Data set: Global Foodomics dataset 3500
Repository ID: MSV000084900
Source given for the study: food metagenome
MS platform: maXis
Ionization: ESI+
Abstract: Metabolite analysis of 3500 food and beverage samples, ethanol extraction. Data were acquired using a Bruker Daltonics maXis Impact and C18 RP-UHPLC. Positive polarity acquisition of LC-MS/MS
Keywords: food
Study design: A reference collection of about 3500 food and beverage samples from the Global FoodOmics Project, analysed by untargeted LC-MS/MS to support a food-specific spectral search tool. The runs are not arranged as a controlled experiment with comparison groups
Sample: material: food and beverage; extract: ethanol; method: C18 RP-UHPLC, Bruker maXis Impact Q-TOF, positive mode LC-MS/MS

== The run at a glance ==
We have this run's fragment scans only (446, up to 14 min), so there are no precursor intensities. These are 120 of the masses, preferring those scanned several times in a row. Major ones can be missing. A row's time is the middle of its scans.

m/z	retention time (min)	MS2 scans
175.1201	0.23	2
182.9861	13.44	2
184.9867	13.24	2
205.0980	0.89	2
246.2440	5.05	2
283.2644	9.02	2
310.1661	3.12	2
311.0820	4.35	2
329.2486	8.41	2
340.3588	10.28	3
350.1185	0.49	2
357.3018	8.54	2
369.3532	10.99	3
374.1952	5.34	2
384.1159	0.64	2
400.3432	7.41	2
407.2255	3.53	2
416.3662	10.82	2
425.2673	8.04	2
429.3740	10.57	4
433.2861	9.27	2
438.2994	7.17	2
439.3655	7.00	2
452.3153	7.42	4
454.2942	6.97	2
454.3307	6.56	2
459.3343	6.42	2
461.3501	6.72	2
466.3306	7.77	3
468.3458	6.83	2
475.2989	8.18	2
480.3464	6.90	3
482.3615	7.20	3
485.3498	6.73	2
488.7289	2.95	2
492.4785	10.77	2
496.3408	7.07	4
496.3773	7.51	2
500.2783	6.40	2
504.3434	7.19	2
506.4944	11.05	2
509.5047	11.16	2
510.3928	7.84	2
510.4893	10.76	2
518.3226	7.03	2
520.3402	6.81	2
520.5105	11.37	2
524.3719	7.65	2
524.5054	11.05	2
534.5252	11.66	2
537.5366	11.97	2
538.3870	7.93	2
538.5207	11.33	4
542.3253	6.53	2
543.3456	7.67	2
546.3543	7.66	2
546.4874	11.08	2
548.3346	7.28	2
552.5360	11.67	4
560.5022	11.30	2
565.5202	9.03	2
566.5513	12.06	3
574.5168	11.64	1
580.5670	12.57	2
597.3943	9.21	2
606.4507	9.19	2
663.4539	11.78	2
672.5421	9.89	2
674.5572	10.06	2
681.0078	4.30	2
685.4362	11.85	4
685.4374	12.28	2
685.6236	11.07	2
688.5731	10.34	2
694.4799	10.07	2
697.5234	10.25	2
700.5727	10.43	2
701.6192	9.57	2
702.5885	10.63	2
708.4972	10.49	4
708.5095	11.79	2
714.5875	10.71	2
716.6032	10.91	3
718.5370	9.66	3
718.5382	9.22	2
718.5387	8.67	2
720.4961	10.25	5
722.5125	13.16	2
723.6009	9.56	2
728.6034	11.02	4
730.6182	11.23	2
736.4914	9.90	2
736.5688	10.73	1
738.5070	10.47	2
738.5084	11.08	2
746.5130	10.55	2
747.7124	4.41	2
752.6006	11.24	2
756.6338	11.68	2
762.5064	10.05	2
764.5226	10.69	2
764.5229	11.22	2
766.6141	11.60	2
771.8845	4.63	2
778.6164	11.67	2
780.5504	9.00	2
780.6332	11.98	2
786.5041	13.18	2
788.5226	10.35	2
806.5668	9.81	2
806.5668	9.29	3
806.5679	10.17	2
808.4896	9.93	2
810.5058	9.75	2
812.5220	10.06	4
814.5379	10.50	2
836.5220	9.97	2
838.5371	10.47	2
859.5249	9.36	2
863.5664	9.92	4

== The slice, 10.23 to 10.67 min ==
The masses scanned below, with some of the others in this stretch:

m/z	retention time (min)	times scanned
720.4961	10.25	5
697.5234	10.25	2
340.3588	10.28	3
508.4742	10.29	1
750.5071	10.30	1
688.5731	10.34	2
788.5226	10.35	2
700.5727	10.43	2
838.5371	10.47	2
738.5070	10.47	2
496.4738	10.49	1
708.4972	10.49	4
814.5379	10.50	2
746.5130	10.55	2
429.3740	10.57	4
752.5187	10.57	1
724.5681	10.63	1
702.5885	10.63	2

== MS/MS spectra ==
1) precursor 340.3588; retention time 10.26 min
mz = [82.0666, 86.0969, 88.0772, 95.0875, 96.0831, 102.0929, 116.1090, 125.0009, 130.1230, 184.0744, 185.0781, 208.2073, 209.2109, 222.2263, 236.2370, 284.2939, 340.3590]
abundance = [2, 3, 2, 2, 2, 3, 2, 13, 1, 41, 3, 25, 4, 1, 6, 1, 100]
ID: Small ions: 102.0929 C5H12NO+, 86.0969 C5H12N+.

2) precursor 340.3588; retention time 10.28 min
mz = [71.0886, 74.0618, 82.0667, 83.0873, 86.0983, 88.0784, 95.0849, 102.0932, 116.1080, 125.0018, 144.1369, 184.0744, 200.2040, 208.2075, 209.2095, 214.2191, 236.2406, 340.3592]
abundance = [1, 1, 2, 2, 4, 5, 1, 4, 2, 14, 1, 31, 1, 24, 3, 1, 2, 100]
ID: Small ions: 116.1080 C6H14NO+, 82.0667 C5H8N+.

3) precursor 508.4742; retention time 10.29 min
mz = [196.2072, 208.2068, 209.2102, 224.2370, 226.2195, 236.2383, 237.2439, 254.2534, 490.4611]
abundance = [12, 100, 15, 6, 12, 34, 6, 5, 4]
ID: A weak lead: Cer 32:2;O2, C32H61NO3, [M+H]+.
Fragment ions:
- 196.2072 C13H26N+
- 208.2068 C14H26N+
- 226.2195 C14H28NO+
- 236.2383 C16H30N+

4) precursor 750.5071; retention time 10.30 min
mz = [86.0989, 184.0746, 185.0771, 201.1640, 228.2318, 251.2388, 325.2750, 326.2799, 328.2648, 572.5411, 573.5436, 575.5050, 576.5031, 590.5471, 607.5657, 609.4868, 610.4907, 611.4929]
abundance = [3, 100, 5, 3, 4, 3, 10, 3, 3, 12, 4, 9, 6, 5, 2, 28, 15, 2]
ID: The ion is C42H73NO8P+. Class: Glycerophospholipids.
Fragment ions:
- 184.0746 C5H15NO4P+
- 325.2750 C20H37O3+
- 572.5411 C38H70NO2+
- 575.5050 C37H67O4+
- 576.5031 C36H66NO4+

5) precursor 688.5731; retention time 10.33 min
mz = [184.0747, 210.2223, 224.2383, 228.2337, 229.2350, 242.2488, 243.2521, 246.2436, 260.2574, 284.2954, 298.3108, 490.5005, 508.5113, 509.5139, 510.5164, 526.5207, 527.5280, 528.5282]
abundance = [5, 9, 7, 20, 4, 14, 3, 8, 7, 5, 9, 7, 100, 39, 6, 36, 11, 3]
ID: A weak lead: HexCer 33:0;O2, C39H77NO8, [M+H]+.
Fragment ions:
- 210.2223 C14H28N+
- 224.2383 C15H30N+
- 228.2337 C14H30NO+
- 242.2488 C15H32NO+
- 246.2436 C14H32NO2+
- 284.2954 C18H38NO+
- 490.5005 C33H64NO+
- 508.5113 C33H66NO2+
- 526.5207 C33H68NO3+

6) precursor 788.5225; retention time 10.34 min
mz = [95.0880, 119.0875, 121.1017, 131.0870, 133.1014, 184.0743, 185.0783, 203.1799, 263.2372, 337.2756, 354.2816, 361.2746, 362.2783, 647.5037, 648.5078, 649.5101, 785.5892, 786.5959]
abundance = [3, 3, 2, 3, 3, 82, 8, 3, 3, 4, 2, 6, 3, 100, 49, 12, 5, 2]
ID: The ion is C45H75NO8P+. Class: Glycerophospholipids.
Fragment ions:
- 184.0743 C5H15NO4P+
- 361.2746 C23H37O3+

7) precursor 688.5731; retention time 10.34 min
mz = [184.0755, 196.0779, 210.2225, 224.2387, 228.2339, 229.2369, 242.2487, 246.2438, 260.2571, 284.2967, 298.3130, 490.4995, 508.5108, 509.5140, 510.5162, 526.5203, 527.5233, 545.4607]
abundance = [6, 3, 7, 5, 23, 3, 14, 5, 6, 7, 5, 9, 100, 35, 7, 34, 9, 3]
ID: A weak lead: HexCer 33:0;O2, C39H77NO8, [M+H]+.
Fragment ions:
- 210.2225 C14H28N+
- 224.2387 C15H30N+
- 228.2339 C14H30NO+
- 242.2487 C15H32NO+
- 246.2438 C14H32NO2+
- 284.2967 C18H38NO+
- 298.3130 C19H40NO+
- 490.4995 C33H64NO+
- 508.5108 C33H66NO2+
- 526.5203 C33H68NO3+

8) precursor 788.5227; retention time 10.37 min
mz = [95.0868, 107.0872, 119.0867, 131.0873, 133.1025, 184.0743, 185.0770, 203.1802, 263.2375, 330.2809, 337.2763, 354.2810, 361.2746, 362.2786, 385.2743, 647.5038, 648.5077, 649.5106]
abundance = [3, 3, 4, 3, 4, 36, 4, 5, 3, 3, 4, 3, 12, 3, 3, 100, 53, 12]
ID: The ion is C45H75NO8P+.

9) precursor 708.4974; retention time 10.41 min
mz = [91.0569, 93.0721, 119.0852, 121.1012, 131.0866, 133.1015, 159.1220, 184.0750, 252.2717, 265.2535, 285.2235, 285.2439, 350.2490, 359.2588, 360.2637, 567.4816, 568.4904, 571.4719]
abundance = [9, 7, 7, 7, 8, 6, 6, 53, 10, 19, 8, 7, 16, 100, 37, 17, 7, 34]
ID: The ion is C40H71NO7P+. Class: Glycerophospholipids.
Fragment ions:
- 121.1012 C9H13+
- 131.0866 C10H11+
- 133.1015 C10H13+
- 184.0750 C5H15NO4P+
- 252.2717 C17H34N+
- 265.2535 C18H33O+
- 285.2235 C20H29O+
- 285.2439 C17H33O3+
- 359.2588 C23H35O3+
- 567.4816 C38H63O3+
- 568.4904 C34H67NO3P+

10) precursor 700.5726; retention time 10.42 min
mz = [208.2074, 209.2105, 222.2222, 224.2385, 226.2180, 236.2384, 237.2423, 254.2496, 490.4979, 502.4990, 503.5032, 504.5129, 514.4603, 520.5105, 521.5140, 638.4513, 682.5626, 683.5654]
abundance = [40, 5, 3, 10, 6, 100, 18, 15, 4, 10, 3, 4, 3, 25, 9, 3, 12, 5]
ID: Likely the lipid HexCer 34:1;O2 (C40H77NO8, [M+H]+).
Fragment ions:
- 208.2074 C14H26N+
- 224.2385 C15H30N+
- 226.2180 C14H28NO+
- 236.2384 C16H30N+
- 254.2496 C16H32NO+
- 520.5105 C34H66NO2+

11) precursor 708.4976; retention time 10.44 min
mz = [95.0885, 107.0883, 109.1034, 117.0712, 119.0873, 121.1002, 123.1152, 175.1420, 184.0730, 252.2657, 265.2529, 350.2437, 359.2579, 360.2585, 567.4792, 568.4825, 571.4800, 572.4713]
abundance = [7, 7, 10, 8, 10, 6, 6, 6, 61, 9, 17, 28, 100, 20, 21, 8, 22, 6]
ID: Best ion formula, uncertain: C40H71NO7P+. A better scan would help confirm this.

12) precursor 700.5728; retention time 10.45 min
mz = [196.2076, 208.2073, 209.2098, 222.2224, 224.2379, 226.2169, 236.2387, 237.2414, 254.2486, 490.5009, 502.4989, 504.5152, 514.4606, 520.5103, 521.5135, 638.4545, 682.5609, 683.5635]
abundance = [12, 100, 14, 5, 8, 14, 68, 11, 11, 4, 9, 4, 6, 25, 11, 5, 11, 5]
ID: Likely the lipid HexCer 34:1;O2 (C40H77NO8, [M+H]+).
Fragment ions:
- 196.2076 C13H26N+
- 208.2073 C14H26N+
- 222.2224 C15H28N+
- 224.2379 C15H30N+
- 236.2387 C16H30N+
- 254.2486 C16H32NO+
- 490.5009 C33H64NO+
- 504.5152 C34H66NO+
- 520.5103 C34H66NO2+

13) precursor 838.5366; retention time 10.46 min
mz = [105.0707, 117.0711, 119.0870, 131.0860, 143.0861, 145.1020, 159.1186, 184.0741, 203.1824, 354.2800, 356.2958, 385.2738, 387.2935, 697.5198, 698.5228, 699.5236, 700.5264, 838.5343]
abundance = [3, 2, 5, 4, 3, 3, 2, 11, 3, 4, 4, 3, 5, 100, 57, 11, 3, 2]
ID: The ion is C49H77NO8P+.

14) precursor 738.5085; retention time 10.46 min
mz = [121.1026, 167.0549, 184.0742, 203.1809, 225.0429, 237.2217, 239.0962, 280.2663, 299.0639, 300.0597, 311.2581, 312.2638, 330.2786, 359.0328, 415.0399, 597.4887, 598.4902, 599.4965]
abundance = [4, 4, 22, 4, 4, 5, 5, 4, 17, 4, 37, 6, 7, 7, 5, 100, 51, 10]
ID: The ion is C41H73NO8P+.

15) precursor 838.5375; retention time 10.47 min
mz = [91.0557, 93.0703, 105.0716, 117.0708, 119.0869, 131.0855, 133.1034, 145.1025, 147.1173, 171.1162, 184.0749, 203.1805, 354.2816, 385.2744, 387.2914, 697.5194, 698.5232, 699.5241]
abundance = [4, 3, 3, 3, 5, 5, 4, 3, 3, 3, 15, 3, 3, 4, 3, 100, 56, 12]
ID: The ion is C49H77NO8P+.

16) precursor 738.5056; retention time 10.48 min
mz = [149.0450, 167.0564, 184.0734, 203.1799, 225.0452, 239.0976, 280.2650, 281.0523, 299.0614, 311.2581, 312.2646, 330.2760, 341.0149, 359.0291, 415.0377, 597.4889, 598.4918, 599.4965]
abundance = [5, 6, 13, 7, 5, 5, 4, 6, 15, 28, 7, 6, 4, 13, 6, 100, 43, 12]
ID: The ion is C41H73NO8P+.

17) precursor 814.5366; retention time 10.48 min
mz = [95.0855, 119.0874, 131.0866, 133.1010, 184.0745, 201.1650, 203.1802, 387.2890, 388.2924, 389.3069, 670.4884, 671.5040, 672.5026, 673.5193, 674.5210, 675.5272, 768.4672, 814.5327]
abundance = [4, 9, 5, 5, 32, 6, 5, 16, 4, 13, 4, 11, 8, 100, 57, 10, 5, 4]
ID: The ion is C47H77NO8P+.

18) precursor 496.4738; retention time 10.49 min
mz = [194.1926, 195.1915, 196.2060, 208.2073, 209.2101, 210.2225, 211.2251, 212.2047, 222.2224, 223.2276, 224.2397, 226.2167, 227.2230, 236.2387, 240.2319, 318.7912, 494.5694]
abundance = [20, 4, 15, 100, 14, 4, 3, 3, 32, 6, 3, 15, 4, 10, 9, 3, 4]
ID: A weak lead: Cer 31:1;O2, C31H61NO3, [M+H]+.
Fragment ions:
- 194.1926 C13H24N+
- 208.2073 C14H26N+
- 210.2225 C14H28N+
- 222.2224 C15H28N+
- 236.2387 C16H30N+

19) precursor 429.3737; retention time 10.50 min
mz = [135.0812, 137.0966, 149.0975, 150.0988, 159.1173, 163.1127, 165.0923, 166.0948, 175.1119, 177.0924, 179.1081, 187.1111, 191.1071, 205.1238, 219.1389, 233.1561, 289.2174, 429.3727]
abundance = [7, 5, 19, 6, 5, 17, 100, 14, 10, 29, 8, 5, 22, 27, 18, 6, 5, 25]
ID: Ion C29H49O2+, likely [M+H]+ of C29H48O2; structure open.
Fragment ions:
- 135.0812 C9H11O+
- 137.0966 C9H13O+
- 149.0975 C10H13O+
- 159.1173 C12H15+
- 163.1127 C11H15O+
- 165.0923 C10H13O2+
- 177.0924 C11H13O2+
- 179.1081 C11H15O2+
- 191.1071 C12H15O2+
- 205.1238 C13H17O2+
- 219.1389 C14H19O2+
- 233.1561 C15H21O2+
- 289.2174 C19H29O2+
- 429.3727 precursor

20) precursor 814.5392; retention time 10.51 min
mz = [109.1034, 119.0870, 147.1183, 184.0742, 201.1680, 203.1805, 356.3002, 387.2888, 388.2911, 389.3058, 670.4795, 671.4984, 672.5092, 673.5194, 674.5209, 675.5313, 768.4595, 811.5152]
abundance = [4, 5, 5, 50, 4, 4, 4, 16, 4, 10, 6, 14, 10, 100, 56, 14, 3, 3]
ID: The ion is C47H77NO8P+. Class: Glycerophospholipids.
Fragment ions:
- 119.0870 C9H11+
- 147.1183 C11H15+
- 184.0742 C5H15NO4P+
- 203.1805 C15H23+
- 389.3058 C25H41O3+

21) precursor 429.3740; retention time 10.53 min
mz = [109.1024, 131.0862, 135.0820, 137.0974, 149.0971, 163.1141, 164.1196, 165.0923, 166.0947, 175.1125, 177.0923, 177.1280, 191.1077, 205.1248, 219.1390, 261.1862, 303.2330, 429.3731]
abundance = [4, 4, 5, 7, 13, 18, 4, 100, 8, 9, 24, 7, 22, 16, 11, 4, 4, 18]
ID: The ion is C29H49O2+. Class: Prenol lipids.
Fragment ions:
- 135.0820 C9H11O+
- 137.0974 C9H13O+
- 149.0971 C10H13O+
- 165.0923 C10H13O2+
- 175.1125 C12H15O+
- 177.0923 C11H13O2+
- 177.1280 C12H17O+
- 191.1077 C12H15O2+
- 205.1248 C13H17O2+
- 219.1390 C14H19O2+
- 261.1862 C17H25O2+
- 303.2330 C20H31O2+
- 429.3731 precursor

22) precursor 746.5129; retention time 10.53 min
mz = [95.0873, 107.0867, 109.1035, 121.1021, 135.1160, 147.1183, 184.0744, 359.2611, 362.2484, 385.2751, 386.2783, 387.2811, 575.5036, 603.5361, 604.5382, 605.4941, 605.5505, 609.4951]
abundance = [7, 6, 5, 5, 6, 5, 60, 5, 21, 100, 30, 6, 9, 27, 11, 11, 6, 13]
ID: Best ion formula, uncertain: C43H73NO7P+. Class: Glycerophospholipids.
Fragment ions:
- 107.0867 C8H11+
- 121.1021 C9H13+
- 147.1183 C11H15+
- 184.0744 C5H15NO4P+
- 359.2611 C23H35O3+
- 362.2484 C18H37NO4P+
- 603.5361 C39H71O4+
- 609.4951 C40H65O4+

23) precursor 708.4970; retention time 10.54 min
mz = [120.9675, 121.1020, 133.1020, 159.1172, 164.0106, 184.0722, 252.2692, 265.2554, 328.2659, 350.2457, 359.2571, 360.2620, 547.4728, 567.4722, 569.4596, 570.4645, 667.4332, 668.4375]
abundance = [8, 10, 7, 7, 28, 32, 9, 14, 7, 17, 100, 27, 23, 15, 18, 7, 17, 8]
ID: The ion is C38H72NNaO7P+.
Fragment ions:
- 121.1020 C9H13+
- 133.1020 C10H13+
- 159.1172 C12H15+
- 252.2692 C17H34N+
- 265.2554 C18H33O+
- 328.2659 C22H34NO+
- 359.2571 C21H36NaO3+
- 547.4728 C33H64NaO4+

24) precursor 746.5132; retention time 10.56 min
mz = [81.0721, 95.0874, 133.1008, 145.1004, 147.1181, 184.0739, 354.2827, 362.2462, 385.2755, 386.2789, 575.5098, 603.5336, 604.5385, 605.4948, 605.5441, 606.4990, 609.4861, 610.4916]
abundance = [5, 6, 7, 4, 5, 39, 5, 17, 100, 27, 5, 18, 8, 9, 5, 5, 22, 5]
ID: Best ion formula, uncertain: C43H73NO7P+. Class: Glycerophospholipids.
Fragment ions:
- 147.1181 C11H15+
- 184.0739 C5H15NO4P+
- 354.2827 C24H36NO+
- 362.2462 C18H37NO4P+
- 575.5098 C37H67O4+

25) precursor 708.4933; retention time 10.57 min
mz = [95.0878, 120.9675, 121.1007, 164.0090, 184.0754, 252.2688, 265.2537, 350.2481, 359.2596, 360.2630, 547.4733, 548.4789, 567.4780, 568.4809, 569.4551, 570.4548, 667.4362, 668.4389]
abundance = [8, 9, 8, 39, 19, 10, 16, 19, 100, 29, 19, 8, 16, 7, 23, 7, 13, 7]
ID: The ion is C38H72NNaO7P+. Class: Glycerophospholipids.
Fragment ions:
- 164.0090 C2H8NNaO4P+
- 567.4780 C36H64NaO3+

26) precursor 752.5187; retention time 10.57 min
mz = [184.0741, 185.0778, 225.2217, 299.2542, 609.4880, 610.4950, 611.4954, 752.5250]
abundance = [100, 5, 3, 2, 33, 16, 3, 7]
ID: Ion C42H75NO8P+, likely [M+H]+ of C42H74NO8P; structure open. Class: Glycerophospholipids.
Fragment ions:
- 184.0741 C5H15NO4P+
- 609.4880 C33H70O7P+
- 752.5250 precursor

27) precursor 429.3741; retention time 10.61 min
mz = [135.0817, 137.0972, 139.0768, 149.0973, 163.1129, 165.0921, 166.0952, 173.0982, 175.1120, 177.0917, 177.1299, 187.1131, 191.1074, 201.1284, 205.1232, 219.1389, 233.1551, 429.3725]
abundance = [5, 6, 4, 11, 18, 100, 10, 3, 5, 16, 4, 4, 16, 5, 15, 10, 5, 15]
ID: Ion C29H49O2+, likely [M+H]+ of C29H48O2; structure open. Class: Prenol lipids.
Fragment ions:
- 135.0817 C9H11O+
- 137.0972 C9H13O+
- 149.0973 C10H13O+
- 163.1129 C11H15O+
- 165.0921 C10H13O2+
- 175.1120 C12H15O+
- 177.0917 C11H13O2+
- 191.1074 C12H15O2+
- 201.1284 C14H17O+
- 205.1232 C13H17O2+
- 219.1389 C14H19O2+
- 233.1551 C15H21O2+
- 429.3725 precursor

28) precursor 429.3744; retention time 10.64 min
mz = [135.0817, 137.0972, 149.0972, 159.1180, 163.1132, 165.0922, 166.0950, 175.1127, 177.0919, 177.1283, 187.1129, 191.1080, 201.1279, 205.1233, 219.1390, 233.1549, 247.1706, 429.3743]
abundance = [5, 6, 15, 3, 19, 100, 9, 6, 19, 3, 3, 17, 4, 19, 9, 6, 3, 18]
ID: The ion is C29H49O2+. Class: Prenol lipids.
Ranked candidates:
- Cc1c(C)c2c(c(C)c1O)C=CC(C)(CCCC(C)CCCC(C)CCCC(C)C)O2 as [M+H]+ (0.12)
- Tocopherylquinone, CC1=C(C)C(=O)C(CCC(C)(O)CCCC(C)CCCC(C)CCCC(C)C)=C(C)C1=O as [M+H-H2O]+ (0.09)
- Cc1c(C)c2c(c(C)c1O)CCC(C)(CCCC(C)CCCC(C)CCCC(C)(C)O)O2 as [M+H-H2O]+ (0.04)
- 13-hydroxy-alpha-tocopherol, Cc1c(C)c2c(c(C)c1O)CCC(C)(CCCC(C)CCCC(C)CCCC(C)CO)O2 as [M+H-H2O]+ (0.03)
- other (0.72)
Fragment ions:
- 135.0817 C9H11O+
- 137.0972 C9H13O+
- 149.0972 C10H13O+
- 163.1132 C11H15O+
- 165.0922 C10H13O2+
- 175.1127 C12H15O+
- 177.0919 C11H13O2+
- 191.1080 C12H15O2+
- 205.1233 C13H17O2+
- 219.1390 C14H19O2+
- 233.1549 C15H21O2+
- 429.3743 precursor

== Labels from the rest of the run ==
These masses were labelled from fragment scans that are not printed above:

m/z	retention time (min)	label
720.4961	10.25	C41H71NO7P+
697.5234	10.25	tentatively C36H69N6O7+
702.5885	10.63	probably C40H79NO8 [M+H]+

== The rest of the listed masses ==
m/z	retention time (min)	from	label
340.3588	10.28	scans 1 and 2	unknown
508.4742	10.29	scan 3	tentatively Cer 32:2;O2, C32H61NO3 [M+H]+
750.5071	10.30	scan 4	C42H73NO8P+
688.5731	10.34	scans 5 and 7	tentatively HexCer 33:0;O2, C39H77NO8 [M+H]+
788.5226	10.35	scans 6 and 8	C45H75NO8P+
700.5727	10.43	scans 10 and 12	likely HexCer 34:1;O2, C40H77NO8 [M+H]+
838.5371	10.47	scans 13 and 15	probably C49H77NO8P+
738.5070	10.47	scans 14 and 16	probably C41H73NO8P+
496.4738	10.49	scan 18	tentatively Cer 31:1;O2, C31H61NO3 [M+H]+
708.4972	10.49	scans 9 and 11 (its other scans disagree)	C40H71NO7P+
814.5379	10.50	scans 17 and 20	probably C47H77NO8P+
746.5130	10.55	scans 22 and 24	tentatively C43H73NO7P+
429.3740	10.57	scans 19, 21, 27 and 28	probably C29H48O2 [M+H]+
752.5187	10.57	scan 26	probably C42H74NO8P [M+H]+
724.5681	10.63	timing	probably [M+Na]+ of the molecule that gives 702.5885 (C40H79NO8)

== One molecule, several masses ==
- At 10.63 min, 2 masses probably come from one molecule, C40H79NO8: 702.5885 [M+H]+ and 724.5681 [M+Na]+.